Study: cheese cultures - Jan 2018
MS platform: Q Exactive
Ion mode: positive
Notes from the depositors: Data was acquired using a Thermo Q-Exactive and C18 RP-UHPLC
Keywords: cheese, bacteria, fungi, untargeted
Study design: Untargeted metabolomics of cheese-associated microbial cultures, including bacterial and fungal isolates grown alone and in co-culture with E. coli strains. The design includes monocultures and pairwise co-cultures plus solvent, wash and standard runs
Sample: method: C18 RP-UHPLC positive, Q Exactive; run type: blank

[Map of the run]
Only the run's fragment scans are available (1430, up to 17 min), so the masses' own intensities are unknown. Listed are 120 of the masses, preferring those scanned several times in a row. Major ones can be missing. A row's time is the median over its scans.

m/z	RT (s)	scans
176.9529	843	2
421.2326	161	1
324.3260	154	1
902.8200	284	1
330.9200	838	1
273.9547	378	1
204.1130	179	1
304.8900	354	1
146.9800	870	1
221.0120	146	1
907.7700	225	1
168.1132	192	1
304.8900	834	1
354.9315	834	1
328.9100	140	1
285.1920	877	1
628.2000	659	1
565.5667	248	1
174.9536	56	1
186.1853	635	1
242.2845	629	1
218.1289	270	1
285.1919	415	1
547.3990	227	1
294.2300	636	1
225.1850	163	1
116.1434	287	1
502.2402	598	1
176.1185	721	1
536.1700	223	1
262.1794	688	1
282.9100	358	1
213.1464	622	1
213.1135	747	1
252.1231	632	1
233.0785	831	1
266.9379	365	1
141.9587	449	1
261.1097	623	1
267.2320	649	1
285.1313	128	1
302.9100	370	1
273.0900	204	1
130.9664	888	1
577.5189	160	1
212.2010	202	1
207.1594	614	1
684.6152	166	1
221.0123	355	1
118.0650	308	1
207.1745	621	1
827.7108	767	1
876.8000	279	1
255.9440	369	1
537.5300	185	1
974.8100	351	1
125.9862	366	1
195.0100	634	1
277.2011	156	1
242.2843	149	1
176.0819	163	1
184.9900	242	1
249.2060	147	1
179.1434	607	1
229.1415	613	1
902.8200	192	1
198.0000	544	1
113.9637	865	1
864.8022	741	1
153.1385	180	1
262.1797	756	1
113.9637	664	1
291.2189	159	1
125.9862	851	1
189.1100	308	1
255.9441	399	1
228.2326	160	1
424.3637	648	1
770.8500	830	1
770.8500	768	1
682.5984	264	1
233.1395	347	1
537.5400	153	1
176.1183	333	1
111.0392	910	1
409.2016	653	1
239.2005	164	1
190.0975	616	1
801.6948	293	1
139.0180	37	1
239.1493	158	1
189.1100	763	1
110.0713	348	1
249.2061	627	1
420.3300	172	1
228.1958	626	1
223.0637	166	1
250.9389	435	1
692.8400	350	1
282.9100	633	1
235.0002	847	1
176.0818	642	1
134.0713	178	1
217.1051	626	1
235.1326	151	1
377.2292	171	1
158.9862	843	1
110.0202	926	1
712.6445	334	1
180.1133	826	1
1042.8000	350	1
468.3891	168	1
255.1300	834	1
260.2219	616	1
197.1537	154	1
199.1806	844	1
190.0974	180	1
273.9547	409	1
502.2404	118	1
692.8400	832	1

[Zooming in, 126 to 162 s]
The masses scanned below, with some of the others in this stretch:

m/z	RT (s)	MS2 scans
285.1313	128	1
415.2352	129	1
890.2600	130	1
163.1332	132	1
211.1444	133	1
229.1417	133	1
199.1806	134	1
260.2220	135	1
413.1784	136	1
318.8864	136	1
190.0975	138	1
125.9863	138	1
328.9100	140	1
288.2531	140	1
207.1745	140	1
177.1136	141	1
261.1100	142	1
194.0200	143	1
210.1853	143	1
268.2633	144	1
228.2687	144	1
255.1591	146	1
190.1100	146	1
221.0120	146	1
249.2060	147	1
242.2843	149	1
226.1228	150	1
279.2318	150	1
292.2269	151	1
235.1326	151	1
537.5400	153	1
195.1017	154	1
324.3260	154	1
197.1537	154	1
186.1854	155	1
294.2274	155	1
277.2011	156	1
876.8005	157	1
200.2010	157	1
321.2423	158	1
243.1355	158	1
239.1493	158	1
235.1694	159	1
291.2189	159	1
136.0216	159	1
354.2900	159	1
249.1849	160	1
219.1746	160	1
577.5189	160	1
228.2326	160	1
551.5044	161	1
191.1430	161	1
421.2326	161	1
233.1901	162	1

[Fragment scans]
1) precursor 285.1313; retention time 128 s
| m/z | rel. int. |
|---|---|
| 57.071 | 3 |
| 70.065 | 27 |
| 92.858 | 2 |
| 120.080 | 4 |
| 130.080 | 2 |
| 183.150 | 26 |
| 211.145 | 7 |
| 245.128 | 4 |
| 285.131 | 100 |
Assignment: Low-mass fragments fit 120.080 C8H10N+, 70.065 C4H8N+. No confident formula. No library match.

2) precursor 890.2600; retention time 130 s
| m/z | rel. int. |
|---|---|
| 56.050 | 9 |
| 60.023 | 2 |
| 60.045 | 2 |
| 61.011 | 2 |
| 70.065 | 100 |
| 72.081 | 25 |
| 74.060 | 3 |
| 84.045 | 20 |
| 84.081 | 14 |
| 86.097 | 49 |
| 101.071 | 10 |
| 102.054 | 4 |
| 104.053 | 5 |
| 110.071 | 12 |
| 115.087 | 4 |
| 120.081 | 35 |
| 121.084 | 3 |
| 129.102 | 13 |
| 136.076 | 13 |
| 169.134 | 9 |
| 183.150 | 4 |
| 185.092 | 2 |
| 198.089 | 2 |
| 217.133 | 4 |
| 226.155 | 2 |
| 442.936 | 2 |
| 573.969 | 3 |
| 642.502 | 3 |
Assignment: Low-mass fragments fit 169.134 C9H17N2O+, 136.076 C8H10NO+, 129.102 C6H13N2O+, 120.081 C8H10N+, 110.071 C5H8N3+, 101.071 C4H9N2O+, 86.097 C5H12N+, 84.081 C5H10N+, 84.045 C4H6NO+, 72.081 C4H10N+, 70.065 C4H8N+, 56.050 C3H6N+. No confident formula. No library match.

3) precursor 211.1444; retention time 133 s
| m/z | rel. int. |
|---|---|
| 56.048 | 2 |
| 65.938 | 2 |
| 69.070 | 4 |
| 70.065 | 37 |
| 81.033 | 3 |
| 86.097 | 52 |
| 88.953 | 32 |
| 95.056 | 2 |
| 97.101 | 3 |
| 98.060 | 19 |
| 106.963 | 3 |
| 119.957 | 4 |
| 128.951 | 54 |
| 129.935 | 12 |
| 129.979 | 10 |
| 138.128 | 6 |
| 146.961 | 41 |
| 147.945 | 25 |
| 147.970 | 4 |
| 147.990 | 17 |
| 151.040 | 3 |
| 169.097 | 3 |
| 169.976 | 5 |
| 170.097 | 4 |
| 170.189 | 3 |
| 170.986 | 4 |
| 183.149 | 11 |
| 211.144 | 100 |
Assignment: Composition C11H19N2O2+; not identified further.

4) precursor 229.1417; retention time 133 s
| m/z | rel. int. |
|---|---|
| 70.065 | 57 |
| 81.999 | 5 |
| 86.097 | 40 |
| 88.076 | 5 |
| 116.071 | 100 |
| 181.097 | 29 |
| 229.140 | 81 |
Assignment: Low-mass fragments fit 86.097 C5H12N+, 70.065 C4H8N+. No confident formula. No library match.

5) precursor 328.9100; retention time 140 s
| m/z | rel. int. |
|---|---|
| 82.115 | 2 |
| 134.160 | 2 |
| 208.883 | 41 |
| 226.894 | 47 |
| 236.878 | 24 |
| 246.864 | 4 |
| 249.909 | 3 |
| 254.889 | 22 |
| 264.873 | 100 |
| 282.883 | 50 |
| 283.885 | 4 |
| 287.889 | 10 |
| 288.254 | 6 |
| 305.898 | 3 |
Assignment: Likely inorganic or metal-containing ion.

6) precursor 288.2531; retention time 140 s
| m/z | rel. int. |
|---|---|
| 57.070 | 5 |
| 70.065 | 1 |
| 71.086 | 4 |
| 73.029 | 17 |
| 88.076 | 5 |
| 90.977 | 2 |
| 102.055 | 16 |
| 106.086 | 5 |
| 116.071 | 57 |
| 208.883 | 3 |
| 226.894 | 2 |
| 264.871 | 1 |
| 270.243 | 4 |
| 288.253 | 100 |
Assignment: Tentative composition C16H34NO3+.
Possible structures for C16H33NO3 [M+H]+ (probability): 2-(dodecylamino)-3-hydroxybutanoic acid, CCCCCCCCCCCCNC(C(=O)O)C(C)O 44%; CCCCCCCCCCCCCNC(CO)C(=O)O 5%; something else 51%
Peak formulas, by exact mass: 288.253 = C16H34NO3+ precursor; 270.243 = C16H32NO2+ loss of H2O; 116.071 = C5H10NO2+; 106.086 = C4H12NO2+; 102.055 = C4H8NO2+; 88.076 = C4H10NO+; 73.029 = C3H5O2+; 71.086 = C5H11+; 57.070 = C4H9+

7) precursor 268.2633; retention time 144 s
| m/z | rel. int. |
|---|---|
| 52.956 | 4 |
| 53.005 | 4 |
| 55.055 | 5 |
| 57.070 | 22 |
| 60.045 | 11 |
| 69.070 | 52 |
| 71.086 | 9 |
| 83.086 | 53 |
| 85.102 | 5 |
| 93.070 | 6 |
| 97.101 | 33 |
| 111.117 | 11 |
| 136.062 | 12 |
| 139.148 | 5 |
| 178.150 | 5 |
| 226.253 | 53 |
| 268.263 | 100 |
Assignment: Likely formula C17H33NO ([M+H]+, ion C17H34NO+).
Possible structures for C17H33NO [M+H]+ (probability): N-[(E)-pentadec-2-enyl]acetamide, CCCCCCCCCCCCC=CCNC(C)=O 26%; something else 74%
Peak formulas, by exact mass: 268.263 = C17H34NO+ precursor; 226.253 = C15H32N+ loss of C2H2O; 139.148 = C10H19+; 111.117 = C8H15+; 97.101 = C7H13+; 93.070 = C7H9+; 85.102 = C6H13+; 83.086 = C6H11+; 71.086 = C5H11+; 69.070 = C5H9+; 60.045 = C2H6NO+; 57.070 = C4H9+; 55.055 = C4H7+

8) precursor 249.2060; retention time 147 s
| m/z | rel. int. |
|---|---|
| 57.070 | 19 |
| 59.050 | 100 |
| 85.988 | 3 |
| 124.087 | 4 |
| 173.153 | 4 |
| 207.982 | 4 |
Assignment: Likely formula C13H28O4 ([M+H]+, ion C13H29O4+). Class: Organooxygen compounds.
Possible structures for C13H28O4 [M+H]+ (probability): Tri(propylene glycol) butyl ether, CCCCOCC(C)OCC(C)OCC(C)O 11%; 2-[2-(2-butoxypropoxy)propoxy]propan-1-ol, CCCCOC(C)COC(C)COC(C)CO 4%; 3-[3-(3-butoxypropoxy)propoxy]propan-1-ol, CCCCOCCCOCCCOCCCO 3%; something else 82%
Peak formulas, by exact mass: 59.050 = C3H7O+; 57.070 = C4H9+

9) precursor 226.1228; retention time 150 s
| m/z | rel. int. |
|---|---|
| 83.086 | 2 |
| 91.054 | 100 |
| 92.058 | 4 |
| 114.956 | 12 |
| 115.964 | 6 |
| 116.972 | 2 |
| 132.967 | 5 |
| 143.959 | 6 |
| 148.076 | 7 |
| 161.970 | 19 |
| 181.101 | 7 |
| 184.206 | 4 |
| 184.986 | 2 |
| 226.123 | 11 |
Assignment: Composition C15H16NO+; not identified further. Class: Benzene and substituted derivatives.
Peak formulas, by exact mass: 226.123 = C15H16NO+ precursor; 181.101 = C14H13+ loss of CH3NO; 148.076 = C9H10NO+ loss of C6H6; 91.054 = C7H7+

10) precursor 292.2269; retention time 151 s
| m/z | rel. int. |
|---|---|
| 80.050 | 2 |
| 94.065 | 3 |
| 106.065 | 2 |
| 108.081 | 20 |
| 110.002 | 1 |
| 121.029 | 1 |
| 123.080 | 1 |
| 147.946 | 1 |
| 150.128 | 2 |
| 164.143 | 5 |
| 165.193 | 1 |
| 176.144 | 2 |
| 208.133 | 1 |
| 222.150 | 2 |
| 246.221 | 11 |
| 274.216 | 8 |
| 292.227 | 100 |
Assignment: Likely formula C18H29NO2 ([M+H]+, ion C18H30NO2+).
Peak formulas, by exact mass: 292.227 = C18H30NO2+ precursor; 274.216 = C18H28NO+ loss of H2O; 246.221 = C17H28N+ loss of CH2O2; 222.150 = C13H20NO2+ loss of C5H10; 208.133 = C12H18NO2+ loss of C6H12; 176.144 = C12H18N+; 164.143 = C11H18N+; 150.128 = C10H16N+; 123.080 = C8H11O+; 121.029 = C7H5O2+; 108.081 = C7H10N+; 106.065 = C7H8N+; 94.065 = C6H8N+; 80.050 = C5H6N+

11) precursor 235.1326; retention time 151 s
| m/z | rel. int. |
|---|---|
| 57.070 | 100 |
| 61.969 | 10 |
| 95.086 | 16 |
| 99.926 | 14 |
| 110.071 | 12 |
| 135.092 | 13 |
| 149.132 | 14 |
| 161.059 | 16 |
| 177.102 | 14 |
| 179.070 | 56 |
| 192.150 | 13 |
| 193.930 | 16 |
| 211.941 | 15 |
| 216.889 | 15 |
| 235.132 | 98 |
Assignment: Tentative composition C14H19O3+.
Possible structures for C14H18O3 [M+H]+ (probability): 7-tert-butyl-5,8-dihydroxy-3,4-dihydro-2H-naphthalen-1-one, CC(C)(C)c1cc(O)c2c(c1O)C(=O)CCC2 11%; something else 89%
Peak formulas, by exact mass: 235.132 = C14H19O3+ precursor; 179.070 = C10H11O3+ loss of C4H8; 161.059 = C10H9O2+ loss of C4H10O; 149.132 = C11H17+ loss of C3H2O3; 95.086 = C7H11+; 57.070 = C4H9+

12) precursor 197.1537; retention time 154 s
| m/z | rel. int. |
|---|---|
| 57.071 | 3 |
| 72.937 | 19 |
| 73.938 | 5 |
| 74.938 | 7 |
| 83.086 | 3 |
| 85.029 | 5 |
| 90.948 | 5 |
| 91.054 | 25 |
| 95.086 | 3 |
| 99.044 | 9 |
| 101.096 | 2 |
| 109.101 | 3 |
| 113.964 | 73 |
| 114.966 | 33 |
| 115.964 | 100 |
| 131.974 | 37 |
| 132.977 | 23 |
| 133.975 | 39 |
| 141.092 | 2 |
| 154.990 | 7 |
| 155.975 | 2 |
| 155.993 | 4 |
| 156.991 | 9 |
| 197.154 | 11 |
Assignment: Tentative composition C12H21O2+. Much of the strong signal is not assigned to this ion.

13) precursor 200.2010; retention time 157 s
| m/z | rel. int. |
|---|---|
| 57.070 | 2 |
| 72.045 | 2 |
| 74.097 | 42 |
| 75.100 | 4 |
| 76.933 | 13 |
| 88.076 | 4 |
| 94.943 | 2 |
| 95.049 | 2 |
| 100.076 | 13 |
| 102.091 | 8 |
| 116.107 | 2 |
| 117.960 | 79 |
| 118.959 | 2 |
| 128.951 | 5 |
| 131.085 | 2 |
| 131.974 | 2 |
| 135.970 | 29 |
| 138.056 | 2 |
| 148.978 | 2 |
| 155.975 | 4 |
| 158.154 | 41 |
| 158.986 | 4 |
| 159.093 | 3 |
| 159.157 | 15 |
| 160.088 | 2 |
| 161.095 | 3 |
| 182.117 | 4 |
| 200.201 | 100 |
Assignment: Likely formula C12H25NO ([M+H]+, ion C12H26NO+).

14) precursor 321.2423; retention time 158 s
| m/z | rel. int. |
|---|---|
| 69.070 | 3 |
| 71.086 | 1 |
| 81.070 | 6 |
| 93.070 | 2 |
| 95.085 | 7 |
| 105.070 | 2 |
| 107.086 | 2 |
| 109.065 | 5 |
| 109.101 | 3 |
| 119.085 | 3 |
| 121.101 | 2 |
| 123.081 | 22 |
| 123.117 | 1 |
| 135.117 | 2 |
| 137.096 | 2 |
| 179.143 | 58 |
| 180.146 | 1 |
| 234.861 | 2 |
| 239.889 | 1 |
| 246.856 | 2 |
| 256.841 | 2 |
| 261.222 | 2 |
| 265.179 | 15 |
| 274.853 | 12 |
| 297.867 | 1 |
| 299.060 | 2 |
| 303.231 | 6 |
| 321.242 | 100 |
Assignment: Composition C20H33O3+; not identified further.
Peak formulas, by exact mass: 321.242 = C20H33O3+ precursor; 303.231 = C20H31O2+ loss of H2O; 265.179 = C16H25O3+ loss of C4H8; 179.143 = C12H19O+; 123.081 = C8H11O+; 121.101 = C9H13+; 119.085 = C9H11+; 109.101 = C8H13+; 109.065 = C7H9O+; 95.085 = C7H11+; 81.070 = C6H9+; 69.070 = C5H9+

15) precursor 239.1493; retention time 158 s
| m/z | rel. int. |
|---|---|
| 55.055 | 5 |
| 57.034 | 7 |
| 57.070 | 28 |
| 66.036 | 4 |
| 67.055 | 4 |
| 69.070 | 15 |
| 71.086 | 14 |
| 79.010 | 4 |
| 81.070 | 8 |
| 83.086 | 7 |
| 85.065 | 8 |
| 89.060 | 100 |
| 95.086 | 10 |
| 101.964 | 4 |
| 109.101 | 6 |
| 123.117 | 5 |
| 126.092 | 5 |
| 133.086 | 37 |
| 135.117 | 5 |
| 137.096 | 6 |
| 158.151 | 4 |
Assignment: Likely pentaethylene glycol, OCCOCCOCCOCCOCCO or a close isomer (C10H22O6, [M+H]+). Class: Organooxygen compounds.
Possible structures for C10H22O6 [M+H]+ (probability): pentaethylene glycol, OCCOCCOCCOCCOCCO 42%; something else 58%
Peak formulas, by exact mass: 137.096 = C9H13O+; 133.086 = C6H13O3+; 123.117 = C9H15+; 109.101 = C8H13+; 95.086 = C7H11+; 89.060 = C4H9O2+; 85.065 = C5H9O+; 83.086 = C6H11+; 81.070 = C6H9+; 71.086 = C5H11+; 69.070 = C5H9+; 67.055 = C5H7+; 57.070 = C4H9+; 57.034 = C3H5O+; 55.055 = C4H7+

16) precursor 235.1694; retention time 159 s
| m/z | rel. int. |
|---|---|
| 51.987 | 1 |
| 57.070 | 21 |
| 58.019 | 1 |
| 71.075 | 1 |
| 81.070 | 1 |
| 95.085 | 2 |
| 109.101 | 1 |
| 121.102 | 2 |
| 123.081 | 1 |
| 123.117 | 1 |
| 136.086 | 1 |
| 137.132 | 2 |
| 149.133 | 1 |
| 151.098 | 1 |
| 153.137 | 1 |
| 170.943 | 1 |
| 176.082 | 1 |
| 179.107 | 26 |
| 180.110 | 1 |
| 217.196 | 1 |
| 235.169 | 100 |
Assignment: Tentatively 3,5-Ditert-butyl-4-hydroxybenzaldehyde, CC(C)(C)c1cc(C=O)cc(C(C)(C)C)c1O or a related isomer (C15H22O2, [M+H]+).
Possible structures for C15H22O2 [M+H]+ (probability): 3,5-Ditert-butyl-4-hydroxybenzaldehyde, CC(C)(C)c1cc(C=O)cc(C(C)(C)C)c1O 43%; 3,5-Di-tert-butylsalicylaldehyde, CC(C)(C)c1cc(C=O)c(O)c(C(C)(C)C)c1 6%; something else 51%
Peak formulas, by exact mass: 235.169 = C15H23O2+ precursor; 179.107 = C11H15O2+ loss of C4H8; 149.133 = C11H17+ loss of C4H6O2; 137.132 = C10H17+ loss of C5H6O2; 121.102 = C9H13+; 109.101 = C8H13+; 95.085 = C7H11+; 81.070 = C6H9+; 57.070 = C4H9+

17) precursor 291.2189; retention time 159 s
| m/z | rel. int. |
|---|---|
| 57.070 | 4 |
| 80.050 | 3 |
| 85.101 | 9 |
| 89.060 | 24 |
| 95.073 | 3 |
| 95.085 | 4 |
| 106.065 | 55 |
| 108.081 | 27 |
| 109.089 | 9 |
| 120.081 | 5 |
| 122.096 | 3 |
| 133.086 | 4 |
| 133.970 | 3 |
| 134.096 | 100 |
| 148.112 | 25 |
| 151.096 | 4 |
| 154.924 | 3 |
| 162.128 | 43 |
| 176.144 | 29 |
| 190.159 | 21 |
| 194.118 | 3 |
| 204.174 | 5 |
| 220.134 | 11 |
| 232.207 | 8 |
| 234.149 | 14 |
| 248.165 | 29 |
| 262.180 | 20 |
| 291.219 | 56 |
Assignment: Low-mass fragments fit 162.128 C11H16N+, 148.112 C10H14N+, 134.096 C9H12N+, 108.081 C7H10N+, 106.065 C7H8N+, 89.060 C4H9O2+, 85.101 C6H13+. No confident formula. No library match.

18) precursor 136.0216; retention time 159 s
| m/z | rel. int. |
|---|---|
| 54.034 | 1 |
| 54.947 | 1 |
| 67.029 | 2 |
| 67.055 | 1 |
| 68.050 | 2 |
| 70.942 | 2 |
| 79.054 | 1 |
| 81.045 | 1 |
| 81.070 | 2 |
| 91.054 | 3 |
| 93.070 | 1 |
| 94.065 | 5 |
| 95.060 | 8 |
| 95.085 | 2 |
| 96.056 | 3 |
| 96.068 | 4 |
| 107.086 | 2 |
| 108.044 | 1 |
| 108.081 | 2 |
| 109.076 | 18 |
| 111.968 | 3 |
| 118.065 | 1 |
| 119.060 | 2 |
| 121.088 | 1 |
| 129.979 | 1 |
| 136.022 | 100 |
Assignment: Tentative composition C7H6NS+. The call may need more than this one scan.

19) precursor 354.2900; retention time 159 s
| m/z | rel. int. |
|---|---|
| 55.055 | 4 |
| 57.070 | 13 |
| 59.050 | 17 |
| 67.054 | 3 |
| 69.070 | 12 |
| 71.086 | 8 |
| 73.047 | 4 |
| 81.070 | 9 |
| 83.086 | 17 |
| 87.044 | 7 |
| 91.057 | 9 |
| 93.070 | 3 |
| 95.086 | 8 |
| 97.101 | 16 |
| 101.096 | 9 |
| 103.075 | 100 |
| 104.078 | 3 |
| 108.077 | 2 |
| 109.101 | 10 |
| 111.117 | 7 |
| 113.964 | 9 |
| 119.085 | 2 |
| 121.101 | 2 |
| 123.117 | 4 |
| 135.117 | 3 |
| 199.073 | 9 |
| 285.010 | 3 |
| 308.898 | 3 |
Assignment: Low-mass fragments fit 111.117 C8H15+, 109.101 C8H13+, 103.075 C5H11O2+, 101.096 C6H13O+, 97.101 C7H13+, 95.086 C7H11+, 87.044 C4H7O2+, 83.086 C6H11+, 81.070 C6H9+, 71.086 C5H11+, 69.070 C5H9+, 59.050 C3H7O+, 57.070 C4H9+. No confident formula. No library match.

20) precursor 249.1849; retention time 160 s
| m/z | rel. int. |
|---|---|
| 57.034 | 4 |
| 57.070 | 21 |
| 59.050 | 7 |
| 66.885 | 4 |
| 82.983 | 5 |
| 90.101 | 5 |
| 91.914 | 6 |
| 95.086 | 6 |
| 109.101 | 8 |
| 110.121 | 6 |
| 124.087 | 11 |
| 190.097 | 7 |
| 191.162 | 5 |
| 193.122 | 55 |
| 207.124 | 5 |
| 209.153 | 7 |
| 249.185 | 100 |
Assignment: Likely formula C16H24O2 ([M+H]+, ion C16H25O2+).
Possible structures for C16H24O2 [M+H]+ (probability): 3',5'-Bis(tert-butyl)-4'-hydroxyacetophenone, CC(=O)c1cc(C(C)(C)C)c(O)c(C(C)(C)C)c1 36%; [2,6-di(butan-2-yl)phenyl] acetate, CCC(C)c1cccc(C(C)CC)c1OC(C)=O 4%; something else 60%
Peak formulas, by exact mass: 249.185 = C16H25O2+ precursor; 209.153 = C13H21O2+ loss of C3H4; 193.122 = C12H17O2+ loss of C4H8; 109.101 = C8H13+; 95.086 = C7H11+; 59.050 = C3H7O+; 57.070 = C4H9+; 57.034 = C3H5O+

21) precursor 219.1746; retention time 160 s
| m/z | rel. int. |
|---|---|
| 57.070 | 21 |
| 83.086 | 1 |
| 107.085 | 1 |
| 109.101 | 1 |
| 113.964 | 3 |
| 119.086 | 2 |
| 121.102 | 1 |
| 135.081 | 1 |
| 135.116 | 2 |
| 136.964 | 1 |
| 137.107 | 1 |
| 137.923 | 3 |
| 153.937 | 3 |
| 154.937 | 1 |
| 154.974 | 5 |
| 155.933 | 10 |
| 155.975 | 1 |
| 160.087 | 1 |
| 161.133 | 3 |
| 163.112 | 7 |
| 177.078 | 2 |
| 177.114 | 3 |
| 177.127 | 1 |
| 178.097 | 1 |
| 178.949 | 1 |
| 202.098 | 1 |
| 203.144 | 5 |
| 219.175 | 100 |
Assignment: Likely formula C15H22O ([M+H]+, ion C15H23O+). This scan alone may not settle the call.
Possible structures for C15H22O [M+H]+ (probability): 3,5-Di-tert-butylbenzaldehyde, CC(C)(C)c1cc(C=O)cc(C(C)(C)C)c1 20%; C=C1C=C(C(C)(C)C)C(=O)C(C(C)(C)C)=C1 9%; something else 71%
Peak formulas, by exact mass: 219.175 = C15H23O+ precursor; 203.144 = C14H19O+ loss of CH4; 177.127 = C12H17O+ loss of C3H6; 163.112 = C11H15O+ loss of C4H8; 161.133 = C12H17+ loss of C3H6O; 135.116 = C10H15+ loss of C5H8O; 135.081 = C9H11O+ loss of C6H12; 121.102 = C9H13+ loss of C6H10O; 119.086 = C9H11+; 109.101 = C8H13+; 83.086 = C6H11+; 57.070 = C4H9+

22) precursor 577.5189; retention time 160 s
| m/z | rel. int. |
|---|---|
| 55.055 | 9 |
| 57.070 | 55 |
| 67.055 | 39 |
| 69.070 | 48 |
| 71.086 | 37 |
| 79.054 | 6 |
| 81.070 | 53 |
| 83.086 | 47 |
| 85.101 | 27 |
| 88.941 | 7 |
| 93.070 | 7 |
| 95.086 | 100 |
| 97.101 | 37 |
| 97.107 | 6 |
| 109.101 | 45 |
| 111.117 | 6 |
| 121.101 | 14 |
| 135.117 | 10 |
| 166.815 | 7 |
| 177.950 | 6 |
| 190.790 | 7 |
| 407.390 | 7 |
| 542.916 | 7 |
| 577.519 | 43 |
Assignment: Composition C37H69O4+; not identified further. Class: Glycerolipids.
Peak formulas, by exact mass: 577.519 = C37H69O4+ precursor; 135.117 = C10H15+; 121.101 = C9H13+; 111.117 = C8H15+; 109.101 = C8H13+; 97.101 = C7H13+; 95.086 = C7H11+; 93.070 = C7H9+; 85.101 = C6H13+; 83.086 = C6H11+; 81.070 = C6H9+; 79.054 = C6H7+; 71.086 = C5H11+; 69.070 = C5H9+; 67.055 = C5H7+; 57.070 = C4H9+; 55.055 = C4H7+

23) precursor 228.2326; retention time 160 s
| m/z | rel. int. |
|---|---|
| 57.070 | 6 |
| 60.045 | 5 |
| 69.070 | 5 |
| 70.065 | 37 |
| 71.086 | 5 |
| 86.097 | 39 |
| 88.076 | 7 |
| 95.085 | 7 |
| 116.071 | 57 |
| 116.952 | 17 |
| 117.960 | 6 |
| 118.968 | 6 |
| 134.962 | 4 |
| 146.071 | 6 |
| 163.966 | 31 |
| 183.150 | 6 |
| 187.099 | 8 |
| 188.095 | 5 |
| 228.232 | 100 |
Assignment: Likely inorganic or metal-containing ion. This scan alone may not settle the call.

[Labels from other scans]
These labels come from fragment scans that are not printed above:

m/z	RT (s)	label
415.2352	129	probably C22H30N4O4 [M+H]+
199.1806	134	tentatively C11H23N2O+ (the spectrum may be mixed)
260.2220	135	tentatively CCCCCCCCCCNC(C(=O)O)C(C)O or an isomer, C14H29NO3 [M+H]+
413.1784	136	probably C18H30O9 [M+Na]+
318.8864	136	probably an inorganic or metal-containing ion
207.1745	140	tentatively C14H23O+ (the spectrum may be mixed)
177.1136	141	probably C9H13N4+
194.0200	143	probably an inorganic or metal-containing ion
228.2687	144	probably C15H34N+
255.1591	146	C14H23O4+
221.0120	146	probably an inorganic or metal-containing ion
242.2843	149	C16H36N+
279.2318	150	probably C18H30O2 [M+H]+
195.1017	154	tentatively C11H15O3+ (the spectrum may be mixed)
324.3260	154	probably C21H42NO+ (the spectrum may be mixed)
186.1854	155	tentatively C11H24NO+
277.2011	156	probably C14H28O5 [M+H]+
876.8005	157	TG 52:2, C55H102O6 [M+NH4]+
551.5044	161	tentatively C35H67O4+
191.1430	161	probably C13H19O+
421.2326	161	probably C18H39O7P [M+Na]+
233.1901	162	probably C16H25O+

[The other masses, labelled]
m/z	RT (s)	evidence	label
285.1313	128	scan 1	no label
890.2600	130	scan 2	no label
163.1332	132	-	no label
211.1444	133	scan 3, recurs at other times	probably C11H19N2O2+ (perhaps background, or a peak's tail)
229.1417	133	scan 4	no label
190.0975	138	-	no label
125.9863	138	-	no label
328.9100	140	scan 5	probably an inorganic or metal-containing ion
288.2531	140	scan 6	tentatively C16H34NO3+
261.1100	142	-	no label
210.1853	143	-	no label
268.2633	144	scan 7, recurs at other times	probably C17H33NO [M+H]+ (perhaps background, or a peak's tail)
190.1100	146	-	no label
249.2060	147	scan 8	probably C13H28O4 [M+H]+
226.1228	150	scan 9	C15H16NO+
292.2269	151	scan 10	probably C18H29NO2 [M+H]+
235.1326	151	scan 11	tentatively C14H19O3+
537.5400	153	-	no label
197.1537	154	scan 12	tentatively C12H21O2+ (the spectrum may be mixed)
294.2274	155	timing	probably [M+NH4]+ of the molecule that gives 277.2011 (C14H28O5)
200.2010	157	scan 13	probably C12H25NO [M+H]+
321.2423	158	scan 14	C20H33O3+
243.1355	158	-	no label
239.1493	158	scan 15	likely pentaethylene glycol or an isomer, C10H22O6 [M+H]+, usually a lab contaminant
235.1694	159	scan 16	tentatively 3,5-Ditert-butyl-4-hydroxybenzaldehyde or an isomer, C15H22O2 [M+H]+, usually a lab contaminant
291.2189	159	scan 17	no label
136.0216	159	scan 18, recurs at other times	tentatively C7H6NS+ (perhaps background, or a peak's tail)
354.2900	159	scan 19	no label
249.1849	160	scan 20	probably C16H24O2 [M+H]+
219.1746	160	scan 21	probably C15H22O [M+H]+
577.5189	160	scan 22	C37H69O4+
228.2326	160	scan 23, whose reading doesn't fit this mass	no label

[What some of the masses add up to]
- At 156 s, 2 masses probably come from one molecule, C14H28O5: 277.2011 [M+H]+ and 294.2274 [M+NH4]+.